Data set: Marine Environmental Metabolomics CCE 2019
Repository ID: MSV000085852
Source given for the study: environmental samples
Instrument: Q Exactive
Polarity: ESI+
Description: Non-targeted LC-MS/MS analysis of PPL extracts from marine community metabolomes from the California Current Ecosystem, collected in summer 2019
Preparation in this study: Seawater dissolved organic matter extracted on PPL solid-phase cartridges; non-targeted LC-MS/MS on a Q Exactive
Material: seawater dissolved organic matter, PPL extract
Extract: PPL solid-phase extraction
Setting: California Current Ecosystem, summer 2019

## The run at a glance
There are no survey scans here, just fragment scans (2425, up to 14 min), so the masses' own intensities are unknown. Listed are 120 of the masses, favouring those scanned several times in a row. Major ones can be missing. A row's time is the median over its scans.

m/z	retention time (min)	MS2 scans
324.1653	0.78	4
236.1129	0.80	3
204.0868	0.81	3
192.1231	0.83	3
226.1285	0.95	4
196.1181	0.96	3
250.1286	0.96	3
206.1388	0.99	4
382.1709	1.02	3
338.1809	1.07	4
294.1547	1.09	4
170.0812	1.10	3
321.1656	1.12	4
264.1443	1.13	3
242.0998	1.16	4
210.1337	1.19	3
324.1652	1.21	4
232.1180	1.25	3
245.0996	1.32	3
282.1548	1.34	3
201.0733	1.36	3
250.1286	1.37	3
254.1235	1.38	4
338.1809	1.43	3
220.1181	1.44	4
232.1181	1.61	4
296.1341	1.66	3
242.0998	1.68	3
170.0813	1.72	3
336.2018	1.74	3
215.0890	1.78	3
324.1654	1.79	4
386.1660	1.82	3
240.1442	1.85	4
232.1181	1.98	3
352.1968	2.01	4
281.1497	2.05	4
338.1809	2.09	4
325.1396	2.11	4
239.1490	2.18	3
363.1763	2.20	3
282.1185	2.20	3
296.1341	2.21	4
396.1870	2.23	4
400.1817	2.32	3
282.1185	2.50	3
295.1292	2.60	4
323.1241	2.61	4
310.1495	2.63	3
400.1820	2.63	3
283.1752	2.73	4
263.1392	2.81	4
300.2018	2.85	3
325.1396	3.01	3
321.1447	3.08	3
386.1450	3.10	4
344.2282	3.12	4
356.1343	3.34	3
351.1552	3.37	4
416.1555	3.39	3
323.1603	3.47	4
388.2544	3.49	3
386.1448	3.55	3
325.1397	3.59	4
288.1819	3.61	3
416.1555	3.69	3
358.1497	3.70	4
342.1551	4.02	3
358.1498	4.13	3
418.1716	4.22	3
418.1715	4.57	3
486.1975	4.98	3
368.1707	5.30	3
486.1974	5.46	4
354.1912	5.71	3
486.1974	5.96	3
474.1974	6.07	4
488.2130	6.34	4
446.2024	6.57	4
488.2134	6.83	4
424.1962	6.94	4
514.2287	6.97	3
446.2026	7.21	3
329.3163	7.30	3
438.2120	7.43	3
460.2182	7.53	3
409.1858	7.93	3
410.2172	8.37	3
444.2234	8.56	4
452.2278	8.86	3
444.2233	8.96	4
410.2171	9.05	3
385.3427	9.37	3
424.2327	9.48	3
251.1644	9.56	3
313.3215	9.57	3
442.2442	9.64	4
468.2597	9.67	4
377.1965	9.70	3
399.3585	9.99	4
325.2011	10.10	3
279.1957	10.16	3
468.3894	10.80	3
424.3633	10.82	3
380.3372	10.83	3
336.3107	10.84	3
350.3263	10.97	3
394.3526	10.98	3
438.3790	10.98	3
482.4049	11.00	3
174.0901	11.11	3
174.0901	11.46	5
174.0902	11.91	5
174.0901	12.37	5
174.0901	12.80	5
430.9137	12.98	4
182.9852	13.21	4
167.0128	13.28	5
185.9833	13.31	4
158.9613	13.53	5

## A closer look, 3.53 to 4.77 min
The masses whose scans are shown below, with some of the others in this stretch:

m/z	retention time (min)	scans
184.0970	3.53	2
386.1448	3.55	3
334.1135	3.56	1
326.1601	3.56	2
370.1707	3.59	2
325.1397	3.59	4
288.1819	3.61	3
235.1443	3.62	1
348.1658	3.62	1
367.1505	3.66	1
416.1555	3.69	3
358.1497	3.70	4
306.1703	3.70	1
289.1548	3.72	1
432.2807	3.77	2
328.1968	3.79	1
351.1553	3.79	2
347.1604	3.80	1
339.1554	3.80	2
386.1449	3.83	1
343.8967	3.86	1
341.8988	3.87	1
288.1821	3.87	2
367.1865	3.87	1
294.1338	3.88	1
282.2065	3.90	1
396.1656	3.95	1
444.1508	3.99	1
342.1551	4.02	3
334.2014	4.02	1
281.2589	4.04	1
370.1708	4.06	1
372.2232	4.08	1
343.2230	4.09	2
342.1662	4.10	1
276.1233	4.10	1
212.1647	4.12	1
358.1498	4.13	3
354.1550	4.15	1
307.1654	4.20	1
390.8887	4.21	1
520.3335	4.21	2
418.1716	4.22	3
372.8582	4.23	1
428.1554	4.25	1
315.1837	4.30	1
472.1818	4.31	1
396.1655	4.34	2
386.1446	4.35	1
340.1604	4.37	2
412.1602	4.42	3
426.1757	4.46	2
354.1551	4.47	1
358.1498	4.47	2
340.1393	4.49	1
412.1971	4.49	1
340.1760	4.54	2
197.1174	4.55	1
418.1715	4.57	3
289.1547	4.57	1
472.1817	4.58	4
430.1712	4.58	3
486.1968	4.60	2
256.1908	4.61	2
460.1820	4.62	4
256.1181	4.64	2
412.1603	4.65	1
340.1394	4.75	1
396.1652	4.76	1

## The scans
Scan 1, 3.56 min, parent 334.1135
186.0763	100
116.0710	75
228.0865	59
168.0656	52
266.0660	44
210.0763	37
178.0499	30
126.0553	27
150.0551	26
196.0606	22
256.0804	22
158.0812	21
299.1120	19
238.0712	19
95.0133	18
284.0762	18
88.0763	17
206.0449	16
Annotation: Ion C13H20NO9+, likely [M+H]+ of C13H19NO9; structure open. (p = 0.85).
Fragment ions:
  88.0763 = C4H10NO+
  95.0133 = C5H3O2+
  116.0710 = C5H10NO2+
  126.0553 = C6H8NO2+
  150.0551 = C8H8NO2+
  158.0812 = C7H12NO3+
  168.0656 = C8H10NO3+
  178.0499 = C9H8NO3+
  186.0763 = C8H12NO4+
  196.0606 = C9H10NO4+
  206.0449 = C10H8NO4+
  210.0763 = C10H12NO4+
  228.0865 = C10H14NO5+
  238.0712 = C11H12NO5+
  266.0660 = C12H12NO6+

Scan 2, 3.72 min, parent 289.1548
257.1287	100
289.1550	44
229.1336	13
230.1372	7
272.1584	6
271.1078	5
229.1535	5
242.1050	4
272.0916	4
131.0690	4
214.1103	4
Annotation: Tentatively COC(=O)c1ccc(C)cc1C1=NC(C)(C(C)C)C(=O)N1 (C16H20N2O3, [M+H]+). (p = 0.60).
Structure candidates for C16H20N2O3 [M+H]+, most likely first:
  0.60 COC(=O)c1ccc(C)cc1C1=NC(C)(C(C)C)C(=O)N1
  0.16 Imazamethabenz methyl (meta), COC(=O)c1cc(C)ccc1C1=NC(C)(C(C)C)C(=O)N1
  0.06 Rollipyrrole, C=CC1=C(C)C(=O)NC1(C=C1NC(=O)C(CC)=C1C)OC
  0.04 CCC1=C(C)C(=O)NC1=Cc1[nH]c(C)c(C(=O)OC)c1C
  0.14 other
Fragment ions:
  229.1336 = C14H17N2O+ (loss of C2H4O2)
  257.1287 = C15H17N2O2+ (loss of CH4O)
  289.1550 = C16H21N2O3+ (precursor)

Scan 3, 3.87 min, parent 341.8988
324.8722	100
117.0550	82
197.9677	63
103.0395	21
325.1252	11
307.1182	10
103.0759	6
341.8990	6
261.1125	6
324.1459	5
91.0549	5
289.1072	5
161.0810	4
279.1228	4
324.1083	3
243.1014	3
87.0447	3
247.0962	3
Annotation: Precursor loses NH3 to 324.8722. Low-mass fragments fit 117.0550 C5H9O3+, 103.0759 C5H11O2+, 103.0395 C4H7O3+. Formula: undetermined. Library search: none.

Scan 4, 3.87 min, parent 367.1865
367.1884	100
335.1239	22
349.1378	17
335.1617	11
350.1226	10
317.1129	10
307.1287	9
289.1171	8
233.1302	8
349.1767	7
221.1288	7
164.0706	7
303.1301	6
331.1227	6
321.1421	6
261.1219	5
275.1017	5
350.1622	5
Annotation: Tentative composition C18H27N2O6+.

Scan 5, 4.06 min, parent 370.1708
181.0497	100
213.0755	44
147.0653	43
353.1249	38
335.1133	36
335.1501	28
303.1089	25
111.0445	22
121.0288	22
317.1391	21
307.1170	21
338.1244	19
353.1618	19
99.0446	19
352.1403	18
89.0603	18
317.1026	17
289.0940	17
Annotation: Ion C14H28NO10+, likely [M+NH4]+ of C14H24O10; structure open.

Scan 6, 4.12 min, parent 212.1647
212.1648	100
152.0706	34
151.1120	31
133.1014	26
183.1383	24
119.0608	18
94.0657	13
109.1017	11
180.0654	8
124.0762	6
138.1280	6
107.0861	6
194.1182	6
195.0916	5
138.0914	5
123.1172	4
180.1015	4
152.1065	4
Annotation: Tentative composition C12H22NO2+. (p = 0.75).
Fragment ions:
  94.0657 = C6H8N+
  107.0861 = C8H11+
  109.1017 = C8H13+
  123.1172 = C9H15+ (loss of C3H7NO2)
  124.0762 = C7H10NO+ (loss of C5H12O)
  133.1014 = C10H13+
  138.0914 = C8H12NO+ (loss of C4H10O)
  138.1280 = C9H16N+ (loss of C3H6O2)
  151.1120 = C10H15O+ (loss of C2H7NO)
  152.1065 = C9H14NO+ (loss of C3H8O)
  183.1383 = C11H19O2+ (loss of CH3N)
  212.1648 = C12H22NO2+ (precursor)

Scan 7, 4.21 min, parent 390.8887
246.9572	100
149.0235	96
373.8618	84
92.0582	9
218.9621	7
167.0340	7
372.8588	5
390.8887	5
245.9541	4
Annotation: Formula candidates: C12H6BrCl2N2O4+, score 0.11. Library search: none.

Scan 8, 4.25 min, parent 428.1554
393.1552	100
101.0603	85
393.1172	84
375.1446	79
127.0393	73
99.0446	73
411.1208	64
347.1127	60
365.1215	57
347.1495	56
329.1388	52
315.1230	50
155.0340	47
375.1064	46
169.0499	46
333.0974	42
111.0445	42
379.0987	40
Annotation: Ion C19H26NO10+, likely [M+NH4]+ of C19H22O10; structure open. (p = 0.94).
Fragment ions:
  99.0446 = C5H7O2+
  101.0603 = C5H9O2+
  111.0445 = C6H7O2+
  127.0393 = C6H7O3+
  155.0340 = C7H7O4+
  169.0499 = C8H9O4+
  315.1230 = C18H19O5+
  333.0974 = C17H17O7+
  347.1127 = C18H19O7+

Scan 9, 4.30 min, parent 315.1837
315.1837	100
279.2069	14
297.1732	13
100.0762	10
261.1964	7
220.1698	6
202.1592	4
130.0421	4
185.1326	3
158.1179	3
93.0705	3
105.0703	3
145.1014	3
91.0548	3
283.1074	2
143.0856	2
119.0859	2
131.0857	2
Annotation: Precursor loses H2O to 297.1732, HCl to 279.2069. Low-mass fragments fit 158.1179 C8H16NO2+, 145.1014 C11H13+, 143.0856 C11H11+, 131.0857 C10H11+, 119.0859 C9H11+, 105.0703 C8H9+, 100.0762 C5H10NO+, 93.0705 C7H9+, 91.0548 C7H7+. Commonly read as 91.0548 (benzyl or tropylium), though other structures fit. Formula candidates: C16H28ClN2O2+, score 0.18. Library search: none.

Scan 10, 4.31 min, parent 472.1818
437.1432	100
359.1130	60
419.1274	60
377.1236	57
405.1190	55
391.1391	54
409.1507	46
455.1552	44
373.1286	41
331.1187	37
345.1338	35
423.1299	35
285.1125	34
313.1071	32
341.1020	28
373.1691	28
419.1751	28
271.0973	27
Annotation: Ion C21H30NO11+, likely [M+NH4]+ of C21H26O11; structure open. (p = 0.98).
Fragment ions:
  313.1071 = C18H17O5+
  331.1187 = C18H19O6+
  341.1020 = C19H17O6+
  345.1338 = C19H21O6+
  359.1130 = C19H19O7+
  373.1286 = C20H21O7+
  377.1236 = C19H21O8+
  391.1391 = C20H23O8+
  405.1190 = C20H21O9+
  409.1507 = C20H25O9+ (loss of CH5NO2)
  423.1299 = C20H23O10+
  455.1552 = C21H27O11+ (loss of NH3)

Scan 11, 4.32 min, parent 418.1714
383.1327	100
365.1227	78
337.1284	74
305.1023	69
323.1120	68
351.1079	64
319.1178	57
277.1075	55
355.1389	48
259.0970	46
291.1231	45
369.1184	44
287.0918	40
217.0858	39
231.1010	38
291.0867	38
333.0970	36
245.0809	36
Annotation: Ion C18H28NO10+, likely [M+NH4]+ of C18H24O10; structure open. (p = 0.94).
Fragment ions:
  217.0858 = C13H13O3+
  259.0970 = C15H15O4+
  277.1075 = C15H17O5+
  287.0918 = C16H15O5+
  291.0867 = C15H15O6+
  291.1231 = C16H19O5+
  305.1023 = C16H17O6+
  319.1178 = C17H19O6+
  333.0970 = C17H17O7+
  337.1284 = C17H21O7+
  351.1079 = C17H19O8+
  355.1389 = C17H23O8+ (loss of CH5NO2)
  369.1184 = C17H21O9+

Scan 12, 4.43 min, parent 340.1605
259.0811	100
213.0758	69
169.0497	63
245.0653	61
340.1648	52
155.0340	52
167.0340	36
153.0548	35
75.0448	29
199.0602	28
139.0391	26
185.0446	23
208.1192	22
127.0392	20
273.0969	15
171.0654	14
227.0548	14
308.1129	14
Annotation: Precursor loses C5H8O4 to 208.1192. Low-mass fragments fit 139.0391 C7H7O3+, 127.0392 C6H7O3+, 75.0448 C3H7O2+. Formula: undetermined. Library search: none.

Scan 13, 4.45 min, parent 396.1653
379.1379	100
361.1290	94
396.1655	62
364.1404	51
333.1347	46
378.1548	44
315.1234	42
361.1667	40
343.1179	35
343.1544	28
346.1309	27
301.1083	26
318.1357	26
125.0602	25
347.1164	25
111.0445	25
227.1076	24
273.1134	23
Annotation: The ion is C19H26NO8+. (p = 0.98).
Fragment ions:
  111.0445 = C6H7O2+
  125.0602 = C7H9O2+
  227.1076 = C15H15O2+
  273.1134 = C16H17O4+
  301.1083 = C17H17O5+
  315.1234 = C18H19O5+
  318.1357 = C17H20NO5+ (loss of C2H6O3)
  333.1347 = C18H21O6+ (loss of CH5NO2)
  343.1179 = C19H19O6+ (loss of 2 H2O + NH3)
  346.1309 = C18H20NO6+
  361.1290 = C19H21O7+ (loss of H2O + NH3)
  364.1404 = C18H22NO7+ (loss of CH4O)
  378.1548 = C19H24NO7+ (loss of H2O)
  396.1655 = C19H26NO8+ (precursor)

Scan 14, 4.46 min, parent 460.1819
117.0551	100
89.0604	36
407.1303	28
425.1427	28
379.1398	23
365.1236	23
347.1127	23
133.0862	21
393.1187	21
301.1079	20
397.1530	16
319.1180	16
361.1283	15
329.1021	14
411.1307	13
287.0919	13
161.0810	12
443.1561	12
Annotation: Ion C20H30NO11+, likely [M+NH4]+ of C20H26O11; structure open. (p = 0.75).
Fragment ions:
  89.0604 = C4H9O2+
  117.0551 = C5H9O3+
  133.0862 = C6H13O3+
  161.0810 = C7H13O4+
  301.1079 = C17H17O5+
  319.1180 = C17H19O6+
  329.1021 = C18H17O6+
  347.1127 = C18H19O7+
  361.1283 = C19H21O7+
  365.1236 = C18H21O8+
  379.1398 = C19H23O8+
  393.1187 = C19H21O9+
  411.1307 = C19H23O10+
  443.1561 = C20H27O11+ (loss of NH3)

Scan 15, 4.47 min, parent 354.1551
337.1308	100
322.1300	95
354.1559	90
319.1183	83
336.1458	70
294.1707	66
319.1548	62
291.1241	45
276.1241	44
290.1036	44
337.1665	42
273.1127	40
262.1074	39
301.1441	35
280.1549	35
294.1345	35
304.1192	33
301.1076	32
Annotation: The ion is C17H24NO7+. (p = 1.00).
Fragment ions:
  262.1074 = C14H16NO4+ (loss of C3H8O3)
  273.1127 = C16H17O4+
  276.1241 = C15H18NO4+ (loss of C2H6O3)
  280.1549 = C15H22NO4+ (loss of C2H2O3)
  290.1036 = C15H16NO5+
  291.1241 = C16H19O5+ (loss of CH5NO2)
  294.1345 = C15H20NO5+ (loss of C2H4O2)
  301.1076 = C17H17O5+ (loss of 2 H2O + NH3)
  304.1192 = C16H18NO5+
  319.1183 = C17H19O6+ (loss of H2O + NH3)
  322.1300 = C16H20NO6+ (loss of CH4O)
  336.1458 = C17H22NO6+ (loss of H2O)
  354.1559 = C17H24NO7+ (precursor)

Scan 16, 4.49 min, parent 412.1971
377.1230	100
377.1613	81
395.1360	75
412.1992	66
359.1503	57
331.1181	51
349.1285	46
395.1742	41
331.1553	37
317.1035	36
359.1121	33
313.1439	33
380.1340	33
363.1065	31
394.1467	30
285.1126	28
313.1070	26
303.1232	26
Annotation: The ion is C20H30NO8+. (p = 0.99).
Fragment ions:
  285.1126 = C17H17O4+
  303.1232 = C17H19O5+
  313.1070 = C18H17O5+
  313.1439 = C19H21O4+
  317.1035 = C17H17O6+
  331.1181 = C18H19O6+
  331.1553 = C19H23O5+
  349.1285 = C18H21O7+
  359.1503 = C20H23O6+ (loss of 2 H2O + NH3)
  377.1613 = C20H25O7+ (loss of H2O + NH3)
  412.1992 = C20H30NO8+ (precursor)

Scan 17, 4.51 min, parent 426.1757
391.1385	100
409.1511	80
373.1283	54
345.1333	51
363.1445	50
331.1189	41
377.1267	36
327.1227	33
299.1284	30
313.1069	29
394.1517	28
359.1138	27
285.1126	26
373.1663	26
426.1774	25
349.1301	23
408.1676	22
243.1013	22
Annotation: The ion is C20H28NO9+. (p = 1.00).
Fragment ions:
  285.1126 = C17H17O4+
  299.1284 = C18H19O4+
  327.1227 = C19H19O5+
  331.1189 = C18H19O6+
  345.1333 = C19H21O6+
  349.1301 = C18H21O7+ (loss of C2H7NO2)
  359.1138 = C19H19O7+
  363.1445 = C19H23O7+ (loss of CH5NO2)
  373.1283 = C20H21O7+ (loss of 2 H2O + NH3)
  394.1517 = C19H24NO8+ (loss of CH4O)
  408.1676 = C20H26NO8+ (loss of H2O)
  409.1511 = C20H25O9+ (loss of NH3)
  426.1774 = C20H28NO9+ (precursor)

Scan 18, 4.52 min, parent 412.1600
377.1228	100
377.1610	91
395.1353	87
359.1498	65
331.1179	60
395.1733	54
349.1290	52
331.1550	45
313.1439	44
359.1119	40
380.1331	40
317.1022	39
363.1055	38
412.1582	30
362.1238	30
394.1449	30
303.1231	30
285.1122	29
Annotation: The ion is C19H26NO9+.

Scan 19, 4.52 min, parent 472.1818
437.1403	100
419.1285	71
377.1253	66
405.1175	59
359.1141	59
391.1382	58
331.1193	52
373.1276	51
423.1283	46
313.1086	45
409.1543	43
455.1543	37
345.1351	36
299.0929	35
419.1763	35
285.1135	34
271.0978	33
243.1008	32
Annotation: The ion is C21H30NO11+.

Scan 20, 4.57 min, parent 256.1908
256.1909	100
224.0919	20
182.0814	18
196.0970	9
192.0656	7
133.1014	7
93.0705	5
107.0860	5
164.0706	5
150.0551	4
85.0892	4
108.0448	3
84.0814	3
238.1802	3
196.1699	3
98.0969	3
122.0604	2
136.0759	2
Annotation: Tentative composition C14H26NO3+. This scan alone may not settle the call.

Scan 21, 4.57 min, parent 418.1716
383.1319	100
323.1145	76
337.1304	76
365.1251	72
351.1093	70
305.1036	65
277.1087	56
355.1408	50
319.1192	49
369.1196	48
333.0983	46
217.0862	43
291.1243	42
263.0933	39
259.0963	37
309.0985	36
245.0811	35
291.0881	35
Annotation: Ion C18H28NO10+, likely [M+NH4]+ of C18H24O10; structure open. (p = 0.94).
Fragment ions:
  217.0862 = C13H13O3+
  277.1087 = C15H17O5+
  291.0881 = C15H15O6+
  291.1243 = C16H19O5+
  305.1036 = C16H17O6+
  309.0985 = C15H17O7+
  319.1192 = C17H19O6+
  323.1145 = C16H19O7+
  333.0983 = C17H17O7+
  337.1304 = C17H21O7+
  351.1093 = C17H19O8+
  355.1408 = C17H23O8+ (loss of CH5NO2)
  365.1251 = C18H21O8+ (loss of 2 H2O + NH3)
  369.1196 = C17H21O9+

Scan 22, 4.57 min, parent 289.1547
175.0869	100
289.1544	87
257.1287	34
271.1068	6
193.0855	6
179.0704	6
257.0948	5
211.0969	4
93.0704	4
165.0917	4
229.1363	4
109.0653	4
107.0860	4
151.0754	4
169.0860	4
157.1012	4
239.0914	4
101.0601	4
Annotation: Ion C16H21N2O3+, likely [M+H]+ of C16H20N2O3; structure open. (p = 0.87).
Fragment ions:
  93.0704 = C7H9+
  175.0869 = C10H11N2O+
  179.0704 = C10H11O3+
  257.1287 = C15H17N2O2+ (loss of CH4O)
  289.1544 = C16H21N2O3+ (precursor)

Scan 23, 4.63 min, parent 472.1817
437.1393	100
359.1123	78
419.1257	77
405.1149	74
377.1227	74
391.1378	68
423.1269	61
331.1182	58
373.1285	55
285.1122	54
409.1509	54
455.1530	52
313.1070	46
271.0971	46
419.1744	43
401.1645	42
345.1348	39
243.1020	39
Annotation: The ion is C21H30NO11+.

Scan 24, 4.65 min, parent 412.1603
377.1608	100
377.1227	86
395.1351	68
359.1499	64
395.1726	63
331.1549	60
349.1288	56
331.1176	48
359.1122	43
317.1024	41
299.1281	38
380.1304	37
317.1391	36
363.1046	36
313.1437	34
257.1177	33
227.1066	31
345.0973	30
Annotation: The ion is C19H26NO9+. (p = 0.94).
Fragment ions:
  227.1066 = C15H15O2+
  257.1177 = C16H17O3+
  299.1281 = C18H19O4+
  317.1024 = C17H17O6+
  317.1391 = C18H21O5+ (loss of CH5NO4)
  331.1176 = C18H19O6+
  345.0973 = C18H17O7+
  349.1288 = C18H21O7+ (loss of CH5NO2)
  395.1351 = C19H23O9+ (loss of NH3)

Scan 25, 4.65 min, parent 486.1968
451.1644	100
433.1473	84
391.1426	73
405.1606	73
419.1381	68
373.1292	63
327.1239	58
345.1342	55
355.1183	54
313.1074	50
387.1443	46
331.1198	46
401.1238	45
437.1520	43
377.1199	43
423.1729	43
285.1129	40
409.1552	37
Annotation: Ion C22H32NO11+, likely [M+NH4]+ of C22H28O11; structure open.

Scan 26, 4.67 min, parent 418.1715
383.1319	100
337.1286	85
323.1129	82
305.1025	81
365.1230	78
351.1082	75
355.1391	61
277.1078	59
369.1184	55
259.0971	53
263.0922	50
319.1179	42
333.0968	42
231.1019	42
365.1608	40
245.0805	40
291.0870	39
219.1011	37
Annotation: Ion C18H28NO10+, likely [M+NH4]+ of C18H24O10; structure open. (p = 0.94).
Fragment ions:
  259.0971 = C15H15O4+
  277.1078 = C15H17O5+
  291.0870 = C15H15O6+
  305.1025 = C16H17O6+
  319.1179 = C17H19O6+
  323.1129 = C16H19O7+
  337.1286 = C17H21O7+
  351.1082 = C17H19O8+
  355.1391 = C17H23O8+ (loss of CH5NO2)
  369.1184 = C17H21O9+

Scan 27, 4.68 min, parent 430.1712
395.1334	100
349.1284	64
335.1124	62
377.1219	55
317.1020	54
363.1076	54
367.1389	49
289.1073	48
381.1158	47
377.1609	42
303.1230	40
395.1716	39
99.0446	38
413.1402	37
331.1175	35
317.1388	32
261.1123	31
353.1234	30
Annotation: Ion C19H28NO10+, likely [M+NH4]+ of C19H24O10; structure open. (p = 0.97).
Fragment ions:
  99.0446 = C5H7O2+
  261.1123 = C15H17O4+
  289.1073 = C16H17O5+
  303.1230 = C17H19O5+
  317.1020 = C17H17O6+
  317.1388 = C18H21O5+
  349.1284 = C18H21O7+
  353.1234 = C17H21O8+ (loss of C2H7NO2)
  363.1076 = C18H19O8+
  367.1389 = C18H23O8+ (loss of CH5NO2)

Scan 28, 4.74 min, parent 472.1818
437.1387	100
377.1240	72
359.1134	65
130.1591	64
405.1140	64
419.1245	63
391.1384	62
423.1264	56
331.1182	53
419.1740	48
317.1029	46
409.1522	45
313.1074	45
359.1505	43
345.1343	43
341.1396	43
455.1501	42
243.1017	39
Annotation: The ion is C21H30NO11+. (p = 1.00).
Fragment ions:
  243.1017 = C15H15O3+
  313.1074 = C18H17O5+
  331.1182 = C18H19O6+
  341.1396 = C20H21O5+
  345.1343 = C19H21O6+
  359.1134 = C19H19O7+
  359.1505 = C20H23O6+
  377.1240 = C19H21O8+
  409.1522 = C20H25O9+ (loss of CH5NO2)

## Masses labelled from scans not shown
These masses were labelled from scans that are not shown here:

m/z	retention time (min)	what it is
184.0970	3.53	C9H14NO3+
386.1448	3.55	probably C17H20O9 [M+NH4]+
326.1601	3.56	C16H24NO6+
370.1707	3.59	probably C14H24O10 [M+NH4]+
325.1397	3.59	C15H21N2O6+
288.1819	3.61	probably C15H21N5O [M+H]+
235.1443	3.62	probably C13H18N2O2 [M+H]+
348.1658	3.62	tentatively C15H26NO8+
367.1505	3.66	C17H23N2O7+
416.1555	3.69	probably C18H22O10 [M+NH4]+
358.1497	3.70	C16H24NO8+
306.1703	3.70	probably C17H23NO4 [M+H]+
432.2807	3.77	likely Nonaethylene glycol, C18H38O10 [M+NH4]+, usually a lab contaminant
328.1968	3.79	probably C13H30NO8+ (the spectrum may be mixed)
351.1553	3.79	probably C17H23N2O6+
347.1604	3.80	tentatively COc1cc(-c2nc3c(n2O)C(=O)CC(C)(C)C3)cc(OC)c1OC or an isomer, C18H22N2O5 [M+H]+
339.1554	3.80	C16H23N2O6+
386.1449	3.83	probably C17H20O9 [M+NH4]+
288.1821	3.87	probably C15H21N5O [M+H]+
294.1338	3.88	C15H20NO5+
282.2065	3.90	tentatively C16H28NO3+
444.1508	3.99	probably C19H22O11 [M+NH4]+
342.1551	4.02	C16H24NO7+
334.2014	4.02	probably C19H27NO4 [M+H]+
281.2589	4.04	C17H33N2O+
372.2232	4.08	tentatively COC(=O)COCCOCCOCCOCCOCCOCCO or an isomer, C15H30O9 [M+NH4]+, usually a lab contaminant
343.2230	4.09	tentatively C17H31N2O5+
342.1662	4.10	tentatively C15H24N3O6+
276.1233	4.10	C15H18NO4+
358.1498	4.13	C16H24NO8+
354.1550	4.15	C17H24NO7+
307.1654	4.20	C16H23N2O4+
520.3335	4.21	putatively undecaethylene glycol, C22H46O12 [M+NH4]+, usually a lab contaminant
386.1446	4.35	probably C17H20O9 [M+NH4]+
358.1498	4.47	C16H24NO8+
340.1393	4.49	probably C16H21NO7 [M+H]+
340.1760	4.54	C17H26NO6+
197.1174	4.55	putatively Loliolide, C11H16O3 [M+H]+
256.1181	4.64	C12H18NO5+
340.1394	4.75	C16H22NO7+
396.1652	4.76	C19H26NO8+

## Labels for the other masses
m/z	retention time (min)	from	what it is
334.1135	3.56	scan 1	probably C13H19NO9 [M+H]+
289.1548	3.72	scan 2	tentatively COC(=O)c1ccc(C)cc1C1=NC(C)(C(C)C)C(=O)N1, C16H20N2O3 [M+H]+
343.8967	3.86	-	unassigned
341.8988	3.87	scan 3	unassigned
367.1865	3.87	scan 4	tentatively C18H27N2O6+
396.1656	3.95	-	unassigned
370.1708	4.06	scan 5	probably C14H24O10 [M+NH4]+
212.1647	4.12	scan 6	tentatively C12H22NO2+
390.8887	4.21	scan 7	unassigned
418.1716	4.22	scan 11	probably C18H24O10 [M+NH4]+
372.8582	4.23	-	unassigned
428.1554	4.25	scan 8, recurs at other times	probably C19H22O10 [M+NH4]+ (perhaps background, or a peak's tail)
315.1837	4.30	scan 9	unassigned
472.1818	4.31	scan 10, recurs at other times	probably C21H26O11 [M+NH4]+ (perhaps background, or a peak's tail)
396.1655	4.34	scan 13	C19H26NO8+
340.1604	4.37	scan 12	unassigned
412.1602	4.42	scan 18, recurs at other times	probably C19H26NO9+ (perhaps background, or a peak's tail)
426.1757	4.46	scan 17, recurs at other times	C20H28NO9+ (perhaps background, or a peak's tail)
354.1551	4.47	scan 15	C17H24NO7+
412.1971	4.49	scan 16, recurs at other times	C20H30NO8+ (perhaps background, or a peak's tail)
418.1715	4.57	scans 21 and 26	probably C18H24O10 [M+NH4]+
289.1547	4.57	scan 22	probably C16H20N2O3 [M+H]+
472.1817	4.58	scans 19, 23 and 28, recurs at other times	probably C21H30NO11+ (perhaps background, or a peak's tail)
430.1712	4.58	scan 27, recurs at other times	probably C19H24O10 [M+NH4]+ (perhaps background, or a peak's tail)
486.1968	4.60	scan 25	probably C22H28O11 [M+NH4]+
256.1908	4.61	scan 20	tentatively C14H26NO3+
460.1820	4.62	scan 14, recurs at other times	probably C20H26O11 [M+NH4]+ (perhaps background, or a peak's tail)
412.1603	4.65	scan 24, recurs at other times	C19H26NO9+ (perhaps background, or a peak's tail)